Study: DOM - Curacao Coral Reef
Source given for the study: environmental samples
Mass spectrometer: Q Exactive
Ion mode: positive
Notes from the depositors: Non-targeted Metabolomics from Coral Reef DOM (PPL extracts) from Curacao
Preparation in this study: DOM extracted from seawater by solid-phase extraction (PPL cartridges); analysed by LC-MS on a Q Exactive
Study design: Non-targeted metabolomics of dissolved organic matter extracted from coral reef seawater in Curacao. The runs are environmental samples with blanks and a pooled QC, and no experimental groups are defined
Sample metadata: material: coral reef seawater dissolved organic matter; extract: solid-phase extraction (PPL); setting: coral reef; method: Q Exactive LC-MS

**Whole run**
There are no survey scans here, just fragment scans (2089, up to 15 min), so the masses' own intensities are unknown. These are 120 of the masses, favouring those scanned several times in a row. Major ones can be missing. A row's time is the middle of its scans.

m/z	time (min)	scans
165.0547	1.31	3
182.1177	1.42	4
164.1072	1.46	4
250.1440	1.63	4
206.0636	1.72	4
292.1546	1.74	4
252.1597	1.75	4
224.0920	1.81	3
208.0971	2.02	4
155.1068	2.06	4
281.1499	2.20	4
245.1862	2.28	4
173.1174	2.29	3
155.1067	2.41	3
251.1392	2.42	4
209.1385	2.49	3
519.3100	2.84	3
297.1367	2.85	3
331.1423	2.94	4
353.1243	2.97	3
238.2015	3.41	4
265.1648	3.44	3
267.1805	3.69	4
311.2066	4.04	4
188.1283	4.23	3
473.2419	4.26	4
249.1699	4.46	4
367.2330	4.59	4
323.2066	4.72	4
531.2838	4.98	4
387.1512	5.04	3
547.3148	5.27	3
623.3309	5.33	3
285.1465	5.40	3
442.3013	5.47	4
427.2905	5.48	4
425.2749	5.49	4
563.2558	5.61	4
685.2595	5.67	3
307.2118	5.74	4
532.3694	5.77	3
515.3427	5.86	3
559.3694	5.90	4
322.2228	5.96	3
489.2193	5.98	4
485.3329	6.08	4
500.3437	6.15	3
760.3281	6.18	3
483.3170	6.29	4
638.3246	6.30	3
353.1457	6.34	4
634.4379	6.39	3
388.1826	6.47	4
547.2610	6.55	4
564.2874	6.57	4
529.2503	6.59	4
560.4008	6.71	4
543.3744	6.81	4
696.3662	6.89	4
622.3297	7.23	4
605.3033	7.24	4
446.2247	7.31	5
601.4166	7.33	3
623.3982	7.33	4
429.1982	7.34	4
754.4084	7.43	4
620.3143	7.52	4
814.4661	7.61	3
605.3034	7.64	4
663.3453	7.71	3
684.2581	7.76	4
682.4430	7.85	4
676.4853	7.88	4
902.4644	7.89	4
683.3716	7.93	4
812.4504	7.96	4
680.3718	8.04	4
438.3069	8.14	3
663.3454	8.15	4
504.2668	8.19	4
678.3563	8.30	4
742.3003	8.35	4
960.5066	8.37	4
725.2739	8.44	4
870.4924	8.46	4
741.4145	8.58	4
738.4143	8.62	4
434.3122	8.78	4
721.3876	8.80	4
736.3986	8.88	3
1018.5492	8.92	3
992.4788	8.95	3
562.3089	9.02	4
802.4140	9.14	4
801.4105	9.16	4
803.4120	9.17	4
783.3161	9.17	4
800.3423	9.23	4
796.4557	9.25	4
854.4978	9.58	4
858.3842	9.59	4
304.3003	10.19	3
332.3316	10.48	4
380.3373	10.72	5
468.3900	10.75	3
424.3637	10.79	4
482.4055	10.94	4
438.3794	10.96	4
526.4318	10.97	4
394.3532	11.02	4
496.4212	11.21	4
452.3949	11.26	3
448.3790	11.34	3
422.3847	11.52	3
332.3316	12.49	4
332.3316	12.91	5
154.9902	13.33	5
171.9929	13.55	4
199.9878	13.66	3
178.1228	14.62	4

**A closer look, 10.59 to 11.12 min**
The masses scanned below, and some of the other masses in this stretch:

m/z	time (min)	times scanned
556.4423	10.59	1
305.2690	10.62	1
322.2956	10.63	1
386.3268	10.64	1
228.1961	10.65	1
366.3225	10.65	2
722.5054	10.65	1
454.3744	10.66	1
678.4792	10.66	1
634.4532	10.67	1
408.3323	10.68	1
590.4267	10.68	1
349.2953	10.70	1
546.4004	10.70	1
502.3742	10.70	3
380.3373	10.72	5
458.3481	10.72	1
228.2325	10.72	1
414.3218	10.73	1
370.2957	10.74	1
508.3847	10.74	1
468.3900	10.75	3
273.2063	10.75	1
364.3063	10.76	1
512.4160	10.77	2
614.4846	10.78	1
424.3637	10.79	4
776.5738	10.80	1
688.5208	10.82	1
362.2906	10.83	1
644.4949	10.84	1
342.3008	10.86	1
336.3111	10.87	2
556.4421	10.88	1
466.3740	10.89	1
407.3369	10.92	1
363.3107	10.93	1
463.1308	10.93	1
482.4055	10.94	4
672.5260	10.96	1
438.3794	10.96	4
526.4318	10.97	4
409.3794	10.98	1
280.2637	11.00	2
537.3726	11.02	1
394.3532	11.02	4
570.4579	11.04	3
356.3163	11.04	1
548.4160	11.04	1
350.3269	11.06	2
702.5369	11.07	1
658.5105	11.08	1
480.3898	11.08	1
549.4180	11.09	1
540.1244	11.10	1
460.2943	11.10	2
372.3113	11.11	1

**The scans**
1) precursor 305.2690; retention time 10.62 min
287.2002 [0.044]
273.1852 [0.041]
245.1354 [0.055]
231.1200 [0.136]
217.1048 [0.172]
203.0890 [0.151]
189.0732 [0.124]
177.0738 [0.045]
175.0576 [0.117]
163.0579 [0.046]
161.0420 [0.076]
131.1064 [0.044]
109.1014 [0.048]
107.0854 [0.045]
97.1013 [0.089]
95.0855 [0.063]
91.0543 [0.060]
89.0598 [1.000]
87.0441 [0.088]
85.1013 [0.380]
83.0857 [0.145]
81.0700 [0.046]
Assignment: C17H37O4+; most likely C17H36O4 as [M+H]+. No structure assigned. (p = 0.97). Class: Organooxygen compounds.
Assigned peaks:
81.0700 = C6H9+
83.0857 = C6H11+
85.1013 = C6H13+
87.0441 = C4H7O2+
91.0543 = C7H7+
95.0855 = C7H11+
97.1013 = C7H13+
107.0854 = C8H11+
109.1014 = C8H13+
131.1064 = C7H15O2+

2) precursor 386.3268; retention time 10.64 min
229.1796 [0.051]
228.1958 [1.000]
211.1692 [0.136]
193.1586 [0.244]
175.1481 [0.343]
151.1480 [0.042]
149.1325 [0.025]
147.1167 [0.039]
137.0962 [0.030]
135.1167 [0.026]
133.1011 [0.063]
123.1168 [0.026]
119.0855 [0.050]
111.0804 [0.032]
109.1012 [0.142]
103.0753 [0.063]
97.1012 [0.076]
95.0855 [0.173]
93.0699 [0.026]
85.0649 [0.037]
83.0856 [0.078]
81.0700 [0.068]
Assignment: Tentative composition C22H44NO4+. (p = 0.84).
Assigned peaks:
81.0700 = C6H9+
83.0856 = C6H11+
95.0855 = C7H11+
97.1012 = C7H13+
103.0753 = C5H11O2+
109.1012 = C8H13+
119.0855 = C9H11+
133.1011 = C10H13+
151.1480 = C11H19+
175.1481 = C13H19+
193.1586 = C13H21O+
211.1692 = C13H23O2+
228.1958 = C13H26NO2+
229.1796 = C13H25O3+

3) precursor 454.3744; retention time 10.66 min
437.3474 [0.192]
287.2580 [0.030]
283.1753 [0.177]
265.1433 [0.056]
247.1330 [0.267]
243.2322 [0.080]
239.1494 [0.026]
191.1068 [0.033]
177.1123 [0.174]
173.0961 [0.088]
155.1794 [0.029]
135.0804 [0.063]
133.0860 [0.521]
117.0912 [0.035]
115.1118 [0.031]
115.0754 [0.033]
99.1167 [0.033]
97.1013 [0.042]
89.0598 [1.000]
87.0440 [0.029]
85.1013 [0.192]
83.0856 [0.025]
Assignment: [M+NH4]+ of C23H48O7; a weak lead is CCCCCCCCCCCOCCOCCOCCOCCOCCOCCO or something close to it. (p = 0.64). Class: Organooxygen compounds.
Assigned peaks:
85.1013 = C6H13+
89.0598 = C4H9O2+
97.1013 = C7H13+
133.0860 = C6H13O3+
135.0804 = C9H11O+
173.0961 = C12H13O+
177.1123 = C8H17O4+
243.2322 = C15H31O2+
283.1753 = C12H27O7+
437.3474 = C23H49O7+

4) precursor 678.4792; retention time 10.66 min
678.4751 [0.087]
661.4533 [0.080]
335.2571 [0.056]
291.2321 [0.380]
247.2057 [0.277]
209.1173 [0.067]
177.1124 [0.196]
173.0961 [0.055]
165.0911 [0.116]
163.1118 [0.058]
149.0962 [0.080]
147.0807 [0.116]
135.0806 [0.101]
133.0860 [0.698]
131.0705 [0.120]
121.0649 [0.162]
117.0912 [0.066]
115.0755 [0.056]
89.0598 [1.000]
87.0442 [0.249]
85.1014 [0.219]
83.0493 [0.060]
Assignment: [M+NH4]+ of C35H64O11; a weak lead is CCCCCCCCCc1ccc(OCCOCCOCCOCCOCCOCCOCCOCCOCCOCCO)cc1 or something close to it. (p = 0.52). Class: Phenol ethers.
Assigned peaks:
83.0493 = C5H7O+
85.1014 = C6H13+
87.0442 = C4H7O2+
89.0598 = C4H9O2+
115.0755 = C6H11O2+
117.0912 = C6H13O2+
121.0649 = C8H9O+
131.0705 = C6H11O3+
133.0860 = C6H13O3+
135.0806 = C9H11O+
147.0807 = C10H11O+
149.0962 = C10H13O+
163.1118 = C11H15O+
165.0911 = C10H13O2+
173.0961 = C12H13O+
177.1124 = C8H17O4+
209.1173 = C12H17O3+
247.2057 = C17H27O+
291.2321 = C19H31O2+
335.2571 = C21H35O3+
661.4533 = C35H65O11+
678.4751 = C35H68NO11+ precursor
Possible structures for C35H64O11 [M+NH4]+ (probability):
18% CCCCCCCCCc1ccc(OCCOCCOCCOCCOCCOCCOCCOCCOCCOCCO)cc1
14% CCCCCCC(C)(C)c1ccc(OCCOCCOCCOCCOCCOCCOCCOCCOCCOCCO)cc1
6% CC(C)CC(C)CC(C)c1ccc(OCCOCCOCCOCCOCCOCCOCCOCCOCCOCCO)cc1
62% something else

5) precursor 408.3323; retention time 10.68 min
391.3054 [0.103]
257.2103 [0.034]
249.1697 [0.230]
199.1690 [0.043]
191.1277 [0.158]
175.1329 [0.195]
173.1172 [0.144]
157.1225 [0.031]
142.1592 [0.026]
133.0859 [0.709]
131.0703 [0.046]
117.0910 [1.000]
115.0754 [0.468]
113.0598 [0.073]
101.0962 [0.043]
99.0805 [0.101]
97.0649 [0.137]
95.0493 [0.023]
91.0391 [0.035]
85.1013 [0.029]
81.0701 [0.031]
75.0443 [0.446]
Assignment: C21H46NO6+; most likely C21H42O6 as [M+NH4]+. No structure assigned. (p = 0.98).
Assigned peaks:
75.0443 = C3H7O2+
97.0649 = C6H9O+
99.0805 = C6H11O+
101.0962 = C6H13O+
113.0598 = C6H9O2+
115.0754 = C6H11O2+
117.0910 = C6H13O2+
131.0703 = C6H11O3+
173.1172 = C9H17O3+
175.1329 = C9H19O3+
191.1277 = C9H19O4+
199.1690 = C12H23O2+
249.1697 = C12H25O5+
391.3054 = C21H43O6+

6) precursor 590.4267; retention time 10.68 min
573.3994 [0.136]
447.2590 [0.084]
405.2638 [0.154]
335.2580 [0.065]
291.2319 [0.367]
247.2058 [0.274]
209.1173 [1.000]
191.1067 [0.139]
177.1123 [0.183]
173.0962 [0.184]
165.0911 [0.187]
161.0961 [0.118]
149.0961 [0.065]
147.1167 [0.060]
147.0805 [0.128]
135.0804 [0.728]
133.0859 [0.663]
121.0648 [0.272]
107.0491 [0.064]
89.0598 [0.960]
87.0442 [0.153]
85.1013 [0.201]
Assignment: [M+NH4]+ of C31H56O9; a weak lead is CCCCCCCCCc1ccc(OCCOCCOCCOCCOCCOCCOCCOCCO)cc1 or something close to it. (p = 0.51).
Assigned peaks:
85.1013 = C6H13+
87.0442 = C4H7O2+
107.0491 = C7H7O+
121.0648 = C8H9O+
135.0804 = C9H11O+
147.0805 = C10H11O+
147.1167 = C11H15+
149.0961 = C10H13O+
161.0961 = C11H13O+
165.0911 = C10H13O2+
173.0962 = C12H13O+
191.1067 = C12H15O2+
209.1173 = C12H17O3+
247.2058 = C17H27O+
291.2319 = C19H31O2+
447.2590 = C22H39O9+
573.3994 = C31H57O9+
Possible structures for C31H56O9 [M+NH4]+ (probability):
18% CCCCCCCCCc1ccc(OCCOCCOCCOCCOCCOCCOCCOCCO)cc1
6% CCCCCCC(C)(C)c1ccc(OCCOCCOCCOCCOCCOCCOCCOCCO)cc1
76% something else

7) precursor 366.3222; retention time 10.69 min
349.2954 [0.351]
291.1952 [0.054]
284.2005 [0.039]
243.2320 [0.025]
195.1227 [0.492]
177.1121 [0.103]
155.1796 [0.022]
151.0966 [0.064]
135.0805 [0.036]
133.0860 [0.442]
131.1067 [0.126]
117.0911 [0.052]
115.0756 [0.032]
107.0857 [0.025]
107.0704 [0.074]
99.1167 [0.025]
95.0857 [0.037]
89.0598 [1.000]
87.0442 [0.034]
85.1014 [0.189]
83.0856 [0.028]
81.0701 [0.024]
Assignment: Neutral losses: NH3 to 349.2954. Small ions: 151.0966 C6H15O4+, 133.0860 C6H13O3+, 131.1067 C7H15O2+, 117.0911 C6H13O2+, 107.0704 C4H11O3+, 89.0598 C4H9O2+, 85.1014 C6H13+. Possible markers: 133.0860 (polyethylene glycol unit), 89.0598 (polyethylene glycol unit). Formula: undetermined. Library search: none.

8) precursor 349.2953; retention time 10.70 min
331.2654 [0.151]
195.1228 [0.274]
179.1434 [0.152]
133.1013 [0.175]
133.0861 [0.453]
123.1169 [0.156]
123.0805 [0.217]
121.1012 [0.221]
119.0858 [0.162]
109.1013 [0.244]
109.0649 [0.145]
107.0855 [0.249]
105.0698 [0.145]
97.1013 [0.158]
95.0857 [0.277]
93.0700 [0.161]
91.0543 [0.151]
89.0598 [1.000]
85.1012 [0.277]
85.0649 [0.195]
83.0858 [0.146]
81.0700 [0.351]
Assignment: C19H41O5+; most likely C19H40O5 as [M+H]+. No structure assigned. (p = 0.96). Class: Organooxygen compounds.
Assigned peaks:
81.0700 = C6H9+
83.0858 = C6H11+
85.0649 = C5H9O+
85.1012 = C6H13+
91.0543 = C7H7+
93.0700 = C7H9+
95.0857 = C7H11+
97.1013 = C7H13+
105.0698 = C8H9+
107.0855 = C8H11+
109.0649 = C7H9O+
109.1013 = C8H13+
119.0858 = C9H11+
121.1012 = C9H13+
123.0805 = C8H11O+
123.1169 = C9H15+
133.1013 = C10H13+
179.1434 = C12H19O+
195.1228 = C8H19O5+
Possible structures for C19H40O5 [M+H]+ (probability):
11% 2-[2-[2-(2-undecoxyethoxy)ethoxy]ethoxy]ethanol, CCCCCCCCCCCOCCOCCOCCOCCO
89% something else

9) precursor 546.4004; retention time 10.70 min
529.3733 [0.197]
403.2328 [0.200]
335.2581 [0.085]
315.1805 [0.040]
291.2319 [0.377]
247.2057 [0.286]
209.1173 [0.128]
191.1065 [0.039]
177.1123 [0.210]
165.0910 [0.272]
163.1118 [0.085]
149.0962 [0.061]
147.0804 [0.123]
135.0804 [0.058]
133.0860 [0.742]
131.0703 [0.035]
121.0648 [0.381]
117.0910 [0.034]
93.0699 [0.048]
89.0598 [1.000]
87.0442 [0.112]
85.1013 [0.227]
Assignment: [M+NH4]+ of C29H52O8; a weak lead is CCCCCCCCCc1ccc(OCCOCCOCCOCCOCCOCCOCCO)cc1 or something close to it. (p = 0.52).
Assigned peaks:
85.1013 = C6H13+
87.0442 = C4H7O2+
93.0699 = C7H9+
121.0648 = C8H9O+
135.0804 = C9H11O+
147.0804 = C10H11O+
149.0962 = C10H13O+
163.1118 = C11H15O+
165.0910 = C10H13O2+
209.1173 = C12H17O3+
247.2057 = C17H27O+
291.2319 = C19H31O2+
403.2328 = C20H35O8+
529.3733 = C29H53O8+
Possible structures for C29H52O8 [M+NH4]+ (probability):
22% CCCCCCCCCc1ccc(OCCOCCOCCOCCOCCOCCOCCO)cc1
18% CCCCCCC(C)(C)c1ccc(OCCOCCOCCOCCOCCOCCOCCO)cc1
60% something else

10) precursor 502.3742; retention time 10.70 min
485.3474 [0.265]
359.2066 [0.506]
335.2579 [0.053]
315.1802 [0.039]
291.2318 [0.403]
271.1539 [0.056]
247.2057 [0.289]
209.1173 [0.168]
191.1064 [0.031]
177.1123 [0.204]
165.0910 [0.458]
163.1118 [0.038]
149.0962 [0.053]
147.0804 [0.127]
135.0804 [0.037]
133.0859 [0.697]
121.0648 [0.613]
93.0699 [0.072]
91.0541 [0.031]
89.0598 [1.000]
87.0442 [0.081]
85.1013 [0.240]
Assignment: C27H52NO7+; most likely C27H48O7 as [M+NH4]+. No structure assigned. (p = 1.00).
Assigned peaks:
85.1013 = C6H13+
87.0442 = C4H7O2+
93.0699 = C7H9+
121.0648 = C8H9O+
147.0804 = C10H11O+
149.0962 = C10H13O+
165.0910 = C10H13O2+
209.1173 = C12H17O3+
247.2057 = C17H27O+
271.1539 = C14H23O5+
359.2066 = C18H31O7+
485.3474 = C27H49O7+
Possible structures for C27H48O7 [M+NH4]+ (probability):
21% CCCCCCC(C)(C)c1ccc(OCCOCCOCCOCCOCCOCCO)cc1
14% CCCCCCCCCc1ccc(OCCOCCOCCOCCOCCOCCO)cc1
65% something else

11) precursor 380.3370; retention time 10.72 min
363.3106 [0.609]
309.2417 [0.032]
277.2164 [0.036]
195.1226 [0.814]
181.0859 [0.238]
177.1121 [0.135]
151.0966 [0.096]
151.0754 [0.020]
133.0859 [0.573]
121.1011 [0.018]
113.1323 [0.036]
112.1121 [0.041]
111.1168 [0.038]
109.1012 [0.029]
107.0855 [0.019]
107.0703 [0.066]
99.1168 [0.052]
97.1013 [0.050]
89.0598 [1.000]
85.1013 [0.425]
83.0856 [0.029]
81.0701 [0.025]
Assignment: Neutral losses: NH3 to 363.3106. Small ions: 151.0966 C6H15O4+, 133.0859 C6H13O3+, 107.0703 C4H11O3+, 99.1168 C7H15+, 97.1013 C7H13+, 89.0598 C4H9O2+, 85.1013 C6H13+. Possible markers: 133.0859 (polyethylene glycol unit), 89.0598 (polyethylene glycol unit). Formula: undetermined. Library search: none.

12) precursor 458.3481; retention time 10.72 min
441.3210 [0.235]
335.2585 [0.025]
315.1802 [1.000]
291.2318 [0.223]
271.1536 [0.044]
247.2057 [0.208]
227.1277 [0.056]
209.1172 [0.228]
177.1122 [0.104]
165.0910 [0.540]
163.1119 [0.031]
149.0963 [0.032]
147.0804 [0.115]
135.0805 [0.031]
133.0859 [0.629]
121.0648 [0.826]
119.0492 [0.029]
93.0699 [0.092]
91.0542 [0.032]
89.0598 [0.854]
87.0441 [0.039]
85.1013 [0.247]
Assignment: C25H48NO6+; most likely C25H44O6 as [M+NH4]+. No structure assigned. (p = 1.00). Class: Benzene and substituted derivatives.
Assigned peaks:
85.1013 = C6H13+
93.0699 = C7H9+
121.0648 = C8H9O+
147.0804 = C10H11O+
165.0910 = C10H13O2+
209.1172 = C12H17O3+
227.1277 = C12H19O4+
247.2057 = C17H27O+
271.1536 = C14H23O5+
315.1802 = C16H27O6+
441.3210 = C25H45O6+
Possible structures for C25H44O6 [M+NH4]+ (probability):
28% CCCCCCC(C)(C)c1ccc(OCCOCCOCCOCCOCCO)cc1
14% CCCCCCCCCc1ccc(OCCOCCOCCOCCOCCO)cc1
58% something else

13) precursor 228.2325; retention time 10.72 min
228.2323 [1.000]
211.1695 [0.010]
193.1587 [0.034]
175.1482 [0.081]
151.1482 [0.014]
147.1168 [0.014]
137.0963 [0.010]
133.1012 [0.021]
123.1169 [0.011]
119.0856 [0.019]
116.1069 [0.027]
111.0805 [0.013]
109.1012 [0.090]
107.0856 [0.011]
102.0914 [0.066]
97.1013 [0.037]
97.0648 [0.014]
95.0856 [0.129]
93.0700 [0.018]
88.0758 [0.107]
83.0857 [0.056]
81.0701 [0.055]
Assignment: C14H30NO+; most likely C14H29NO as [M+H]+. No structure assigned. (p = 0.92).
Assigned peaks:
81.0701 = C6H9+
83.0857 = C6H11+
88.0758 = C4H10NO+
93.0700 = C7H9+
95.0856 = C7H11+
97.0648 = C6H9O+
97.1013 = C7H13+
102.0914 = C5H12NO+
107.0856 = C8H11+
109.1012 = C8H13+
111.0805 = C7H11O+
116.1069 = C6H14NO+
123.1169 = C9H15+
151.1482 = C11H19+
228.2323 = C14H30NO+ precursor
Possible structures for C14H29NO [M+H]+ (probability):
16% Tetradecanamide, CCCCCCCCCCCCCC(N)=O
4% NN-Dimethyllauramide, CCCCCCCCCCCC(=O)N(C)C
80% something else

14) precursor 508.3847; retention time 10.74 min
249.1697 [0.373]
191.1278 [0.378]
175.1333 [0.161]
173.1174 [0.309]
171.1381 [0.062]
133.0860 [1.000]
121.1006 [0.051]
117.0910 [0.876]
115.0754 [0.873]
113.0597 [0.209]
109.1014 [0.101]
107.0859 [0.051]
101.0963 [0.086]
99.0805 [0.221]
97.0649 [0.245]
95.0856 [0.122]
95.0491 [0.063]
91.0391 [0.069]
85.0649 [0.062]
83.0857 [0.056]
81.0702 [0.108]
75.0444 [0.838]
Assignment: Tentative composition C26H54NO8+. This ion alone may not settle the call. (p = 0.66).
Assigned peaks:
75.0444 = C3H7O2+
81.0702 = C6H9+
83.0857 = C6H11+
85.0649 = C5H9O+
91.0391 = C3H7O3+
95.0491 = C6H7O+
95.0856 = C7H11+
97.0649 = C6H9O+
99.0805 = C6H11O+
101.0963 = C6H13O+
107.0859 = C8H11+
109.1014 = C8H13+
113.0597 = C6H9O2+
115.0754 = C6H11O2+
117.0910 = C6H13O2+
121.1006 = C9H13+
133.0860 = C6H13O3+
171.1381 = C10H19O2+
173.1174 = C9H17O3+
175.1333 = C9H19O3+
191.1278 = C9H19O4+
249.1697 = C12H25O5+

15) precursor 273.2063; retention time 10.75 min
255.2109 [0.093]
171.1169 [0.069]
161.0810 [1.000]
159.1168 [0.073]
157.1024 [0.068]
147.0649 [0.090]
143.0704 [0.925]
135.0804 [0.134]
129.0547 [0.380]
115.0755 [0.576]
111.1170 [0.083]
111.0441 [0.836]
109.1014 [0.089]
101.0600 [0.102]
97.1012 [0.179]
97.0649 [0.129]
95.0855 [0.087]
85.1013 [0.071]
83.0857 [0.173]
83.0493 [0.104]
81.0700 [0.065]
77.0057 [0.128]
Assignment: C15H29O4+; most likely C15H28O4 as [M+H]+. No structure assigned. (p = 0.98).
Assigned peaks:
81.0700 = C6H9+
83.0493 = C5H7O+
83.0857 = C6H11+
85.1013 = C6H13+
95.0855 = C7H11+
97.0649 = C6H9O+
97.1012 = C7H13+
101.0600 = C5H9O2+
109.1014 = C8H13+
111.0441 = C6H7O2+
111.1170 = C8H15+
115.0755 = C6H11O2+
129.0547 = C6H9O3+
135.0804 = C9H11O+
143.0704 = C7H11O3+
147.0649 = C6H11O4+
159.1168 = C12H15+
161.0810 = C7H13O4+
171.1169 = C13H15+

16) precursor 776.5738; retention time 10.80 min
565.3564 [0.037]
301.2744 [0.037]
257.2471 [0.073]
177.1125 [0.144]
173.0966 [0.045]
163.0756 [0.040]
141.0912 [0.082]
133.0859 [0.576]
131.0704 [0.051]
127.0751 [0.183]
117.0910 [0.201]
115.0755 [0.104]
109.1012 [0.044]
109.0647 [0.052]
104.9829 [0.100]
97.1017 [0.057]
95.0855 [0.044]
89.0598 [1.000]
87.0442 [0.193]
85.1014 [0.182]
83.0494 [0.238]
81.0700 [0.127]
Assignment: C38H82NO14+; most likely C38H78O14 as [M+NH4]+. No structure assigned. (p = 0.85). Class: Organooxygen compounds.
Assigned peaks:
81.0700 = C6H9+
83.0494 = C5H7O+
85.1014 = C6H13+
87.0442 = C4H7O2+
89.0598 = C4H9O2+
95.0855 = C7H11+
97.1017 = C7H13+
104.9829 = C2HO5+
109.0647 = C7H9O+
109.1012 = C8H13+
115.0755 = C6H11O2+
117.0910 = C6H13O2+
127.0751 = C7H11O2+
131.0704 = C6H11O3+
133.0859 = C6H13O3+
141.0912 = C8H13O2+
163.0756 = C10H11O2+
173.0966 = C12H13O+
177.1125 = C8H17O4+
257.2471 = C16H33O2+

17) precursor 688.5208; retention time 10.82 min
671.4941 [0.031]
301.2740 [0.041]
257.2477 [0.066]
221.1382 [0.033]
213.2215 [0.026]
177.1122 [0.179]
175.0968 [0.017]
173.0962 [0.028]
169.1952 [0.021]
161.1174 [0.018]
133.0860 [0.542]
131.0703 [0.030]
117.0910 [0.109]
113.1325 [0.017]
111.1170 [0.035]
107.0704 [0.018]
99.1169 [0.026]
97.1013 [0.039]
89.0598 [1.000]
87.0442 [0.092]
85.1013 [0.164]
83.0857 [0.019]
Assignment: Level 3: related to the [M+NH4]+ ion of Polidocanol, CCCCCCCCCCCCOCCOCCOCCOCCOCCOCCOCCOCCOCCO, with +C4H8O2 (+88.0524 Da). Likely C34H70O12, observed as [M+NH4]+. The scaffold is a hypothesis.
Assigned peaks:
83.0857 = C6H11+
85.1013 = C6H13+
87.0442 = C4H7O2+
89.0598 = C4H9O2+
97.1013 = C7H13+
99.1169 = C7H15+
107.0704 = C4H11O3+
111.1170 = C8H15+
113.1325 = C8H17+
117.0910 = C6H13O2+
131.0703 = C6H11O3+
133.0860 = C6H13O3+
161.1174 = C8H17O3+
169.1952 = C12H25+
175.0968 = C8H15O4+
177.1122 = C8H17O4+
213.2215 = C14H29O+
221.1382 = C10H21O5+
257.2477 = C16H33O2+
301.2740 = C18H37O3+
671.4941 = C34H71O12+

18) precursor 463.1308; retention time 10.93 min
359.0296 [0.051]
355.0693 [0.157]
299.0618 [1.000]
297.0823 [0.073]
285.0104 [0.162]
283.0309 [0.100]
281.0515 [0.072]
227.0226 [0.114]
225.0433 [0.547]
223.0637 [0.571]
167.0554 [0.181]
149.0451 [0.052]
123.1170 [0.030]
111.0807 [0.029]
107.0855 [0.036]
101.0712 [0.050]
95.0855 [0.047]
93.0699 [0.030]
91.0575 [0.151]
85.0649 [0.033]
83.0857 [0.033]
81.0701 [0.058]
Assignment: Reads as siloxane background ion. (p = 0.97)

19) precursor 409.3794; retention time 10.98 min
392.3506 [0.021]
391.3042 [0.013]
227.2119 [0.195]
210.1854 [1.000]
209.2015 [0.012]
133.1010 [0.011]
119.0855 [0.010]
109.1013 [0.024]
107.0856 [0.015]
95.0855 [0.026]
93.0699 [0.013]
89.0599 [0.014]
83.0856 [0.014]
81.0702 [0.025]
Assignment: Tentative composition C25H49N2O2+. (p = 0.69).
Assigned peaks:
210.1854 = C13H24NO+
227.2119 = C13H27N2O+

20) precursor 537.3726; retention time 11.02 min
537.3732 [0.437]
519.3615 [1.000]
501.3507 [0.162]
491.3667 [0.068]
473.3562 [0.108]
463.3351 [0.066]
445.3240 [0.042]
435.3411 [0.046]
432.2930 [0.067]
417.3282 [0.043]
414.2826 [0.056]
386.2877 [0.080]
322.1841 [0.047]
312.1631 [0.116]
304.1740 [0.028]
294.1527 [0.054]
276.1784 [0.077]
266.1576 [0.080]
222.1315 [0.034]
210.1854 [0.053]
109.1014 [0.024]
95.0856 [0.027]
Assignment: Formula only (level 4): C30H52N2O4S, [M+H]+.
Assigned peaks:
210.1854 = C13H24NO+
266.1576 = C15H24NOS+
276.1784 = C17H26NS+
294.1527 = C16H24NO2S+
312.1631 = C16H26NO3S+
322.1841 = C18H28NO2S+
386.2877 = C25H40NS+
417.3282 = C29H41N2+
432.2930 = C26H42NO2S+
435.3411 = C26H47N2OS+
445.3240 = C27H45N2OS+
463.3351 = C27H47N2O2S+
473.3562 = C29H49N2OS+
491.3667 = C29H51N2O2S+
501.3507 = C30H49N2O2S+
519.3615 = C30H51N2O3S+
537.3732 = C30H53N2O4S+ precursor

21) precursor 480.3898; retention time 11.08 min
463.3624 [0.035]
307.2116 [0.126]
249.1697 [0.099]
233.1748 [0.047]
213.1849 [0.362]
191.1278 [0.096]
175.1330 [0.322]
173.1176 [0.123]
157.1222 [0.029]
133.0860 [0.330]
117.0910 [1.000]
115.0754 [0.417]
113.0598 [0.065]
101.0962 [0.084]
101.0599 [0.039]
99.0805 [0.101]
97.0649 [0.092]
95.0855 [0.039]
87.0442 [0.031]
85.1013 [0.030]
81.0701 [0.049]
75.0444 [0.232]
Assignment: C25H54NO7+; most likely C25H50O7 as [M+NH4]+. No structure assigned. (p = 0.98).
Assigned peaks:
75.0444 = C3H7O2+
81.0701 = C6H9+
97.0649 = C6H9O+
99.0805 = C6H11O+
101.0962 = C6H13O+
113.0598 = C6H9O2+
115.0754 = C6H11O2+
117.0910 = C6H13O2+
173.1176 = C9H17O3+
175.1330 = C9H19O3+
191.1278 = C9H19O4+
213.1849 = C13H25O2+
233.1748 = C12H25O4+
249.1697 = C12H25O5+
307.2116 = C15H31O6+

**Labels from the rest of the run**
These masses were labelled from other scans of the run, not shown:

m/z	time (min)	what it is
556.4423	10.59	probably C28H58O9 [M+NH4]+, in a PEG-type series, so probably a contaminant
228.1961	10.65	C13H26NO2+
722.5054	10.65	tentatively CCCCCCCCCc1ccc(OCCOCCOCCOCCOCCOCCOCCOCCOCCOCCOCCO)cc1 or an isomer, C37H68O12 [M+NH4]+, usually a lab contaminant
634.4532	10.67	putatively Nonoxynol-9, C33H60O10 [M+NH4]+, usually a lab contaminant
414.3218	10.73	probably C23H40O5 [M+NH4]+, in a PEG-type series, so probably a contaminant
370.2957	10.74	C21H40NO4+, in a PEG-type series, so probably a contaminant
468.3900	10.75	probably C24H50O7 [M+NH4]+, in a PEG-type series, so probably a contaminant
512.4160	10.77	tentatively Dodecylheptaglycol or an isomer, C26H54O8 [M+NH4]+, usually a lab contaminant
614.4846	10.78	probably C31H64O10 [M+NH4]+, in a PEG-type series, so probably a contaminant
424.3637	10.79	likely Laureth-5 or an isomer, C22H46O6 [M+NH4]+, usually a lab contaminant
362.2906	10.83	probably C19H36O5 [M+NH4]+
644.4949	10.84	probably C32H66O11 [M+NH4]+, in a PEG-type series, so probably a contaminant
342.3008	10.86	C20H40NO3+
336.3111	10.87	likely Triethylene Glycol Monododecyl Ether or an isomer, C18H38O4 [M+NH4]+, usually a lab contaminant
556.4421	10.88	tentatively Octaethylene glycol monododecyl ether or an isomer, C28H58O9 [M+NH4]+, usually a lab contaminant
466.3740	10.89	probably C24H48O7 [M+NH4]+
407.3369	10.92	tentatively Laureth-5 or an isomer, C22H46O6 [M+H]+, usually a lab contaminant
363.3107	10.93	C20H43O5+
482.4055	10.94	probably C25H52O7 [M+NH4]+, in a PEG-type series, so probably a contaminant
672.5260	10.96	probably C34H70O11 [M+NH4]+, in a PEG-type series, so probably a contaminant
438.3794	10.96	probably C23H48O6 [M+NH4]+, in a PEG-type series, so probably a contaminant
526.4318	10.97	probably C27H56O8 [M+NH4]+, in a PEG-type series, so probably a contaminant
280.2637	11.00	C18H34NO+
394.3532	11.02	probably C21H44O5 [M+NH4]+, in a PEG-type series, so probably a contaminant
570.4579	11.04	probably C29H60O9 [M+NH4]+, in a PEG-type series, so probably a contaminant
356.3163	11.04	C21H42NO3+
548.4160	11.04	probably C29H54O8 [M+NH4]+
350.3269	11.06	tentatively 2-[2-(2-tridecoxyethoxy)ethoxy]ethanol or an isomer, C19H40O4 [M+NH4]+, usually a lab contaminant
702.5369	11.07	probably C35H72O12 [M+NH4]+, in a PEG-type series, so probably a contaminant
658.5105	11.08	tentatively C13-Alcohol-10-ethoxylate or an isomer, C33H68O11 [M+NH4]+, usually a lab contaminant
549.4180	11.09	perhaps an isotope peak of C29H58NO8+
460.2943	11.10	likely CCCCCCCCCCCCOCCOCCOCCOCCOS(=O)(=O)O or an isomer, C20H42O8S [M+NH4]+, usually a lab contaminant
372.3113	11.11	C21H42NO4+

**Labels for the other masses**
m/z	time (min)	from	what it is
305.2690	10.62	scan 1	probably C17H36O4 [M+H]+
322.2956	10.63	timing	probably [M+NH4]+ of the molecule that gives 305.2690 (C17H36O4)
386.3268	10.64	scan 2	tentatively C22H44NO4+
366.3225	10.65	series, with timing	probably [M+NH4]+ of the molecule that gives 349.2953 (C19H40O5)
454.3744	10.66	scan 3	tentatively CCCCCCCCCCCOCCOCCOCCOCCOCCOCCO or an isomer, C23H48O7 [M+NH4]+, usually a lab contaminant
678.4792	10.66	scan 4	tentatively CCCCCCCCCc1ccc(OCCOCCOCCOCCOCCOCCOCCOCCOCCOCCO)cc1 or an isomer, C35H64O11 [M+NH4]+, usually a lab contaminant
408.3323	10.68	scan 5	probably C21H42O6 [M+NH4]+
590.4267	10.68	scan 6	tentatively CCCCCCCCCc1ccc(OCCOCCOCCOCCOCCOCCOCCOCCO)cc1 or an isomer, C31H56O9 [M+NH4]+, usually a lab contaminant
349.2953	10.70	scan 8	probably C19H40O5 [M+H]+
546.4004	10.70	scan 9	tentatively CCCCCCCCCc1ccc(OCCOCCOCCOCCOCCOCCOCCO)cc1 or an isomer, C29H52O8 [M+NH4]+, usually a lab contaminant
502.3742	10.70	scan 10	probably C27H48O7 [M+NH4]+, in a PEG-type series, so probably a contaminant
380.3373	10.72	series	likely an ethoxylated polymer, in a series with steps of C2H4O
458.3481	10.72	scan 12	probably C25H44O6 [M+NH4]+, in a PEG-type series, so probably a contaminant
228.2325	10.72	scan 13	probably C14H29NO [M+H]+
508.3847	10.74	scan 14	tentatively C26H54NO8+
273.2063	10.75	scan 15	probably C15H28O4 [M+H]+
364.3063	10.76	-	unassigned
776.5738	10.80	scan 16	probably C38H78O14 [M+NH4]+
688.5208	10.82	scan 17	probably C34H70O12 [M+NH4]+, in a PEG-type series, so probably a contaminant
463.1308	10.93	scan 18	probably a siloxane background ion
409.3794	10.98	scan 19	tentatively C25H49N2O2+
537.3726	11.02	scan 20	probably C30H52N2O4S [M+H]+
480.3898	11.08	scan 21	probably C25H50O7 [M+NH4]+
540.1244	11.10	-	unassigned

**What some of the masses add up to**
- At 10.62 min, 2 masses probably come from one molecule, C17H36O4: 305.2690 [M+H]+ and 322.2956 [M+NH4]+.
- At 10.70 min, 2 masses probably come from one molecule, C19H40O5: 349.2953 [M+H]+ and 366.3225 [M+NH4]+.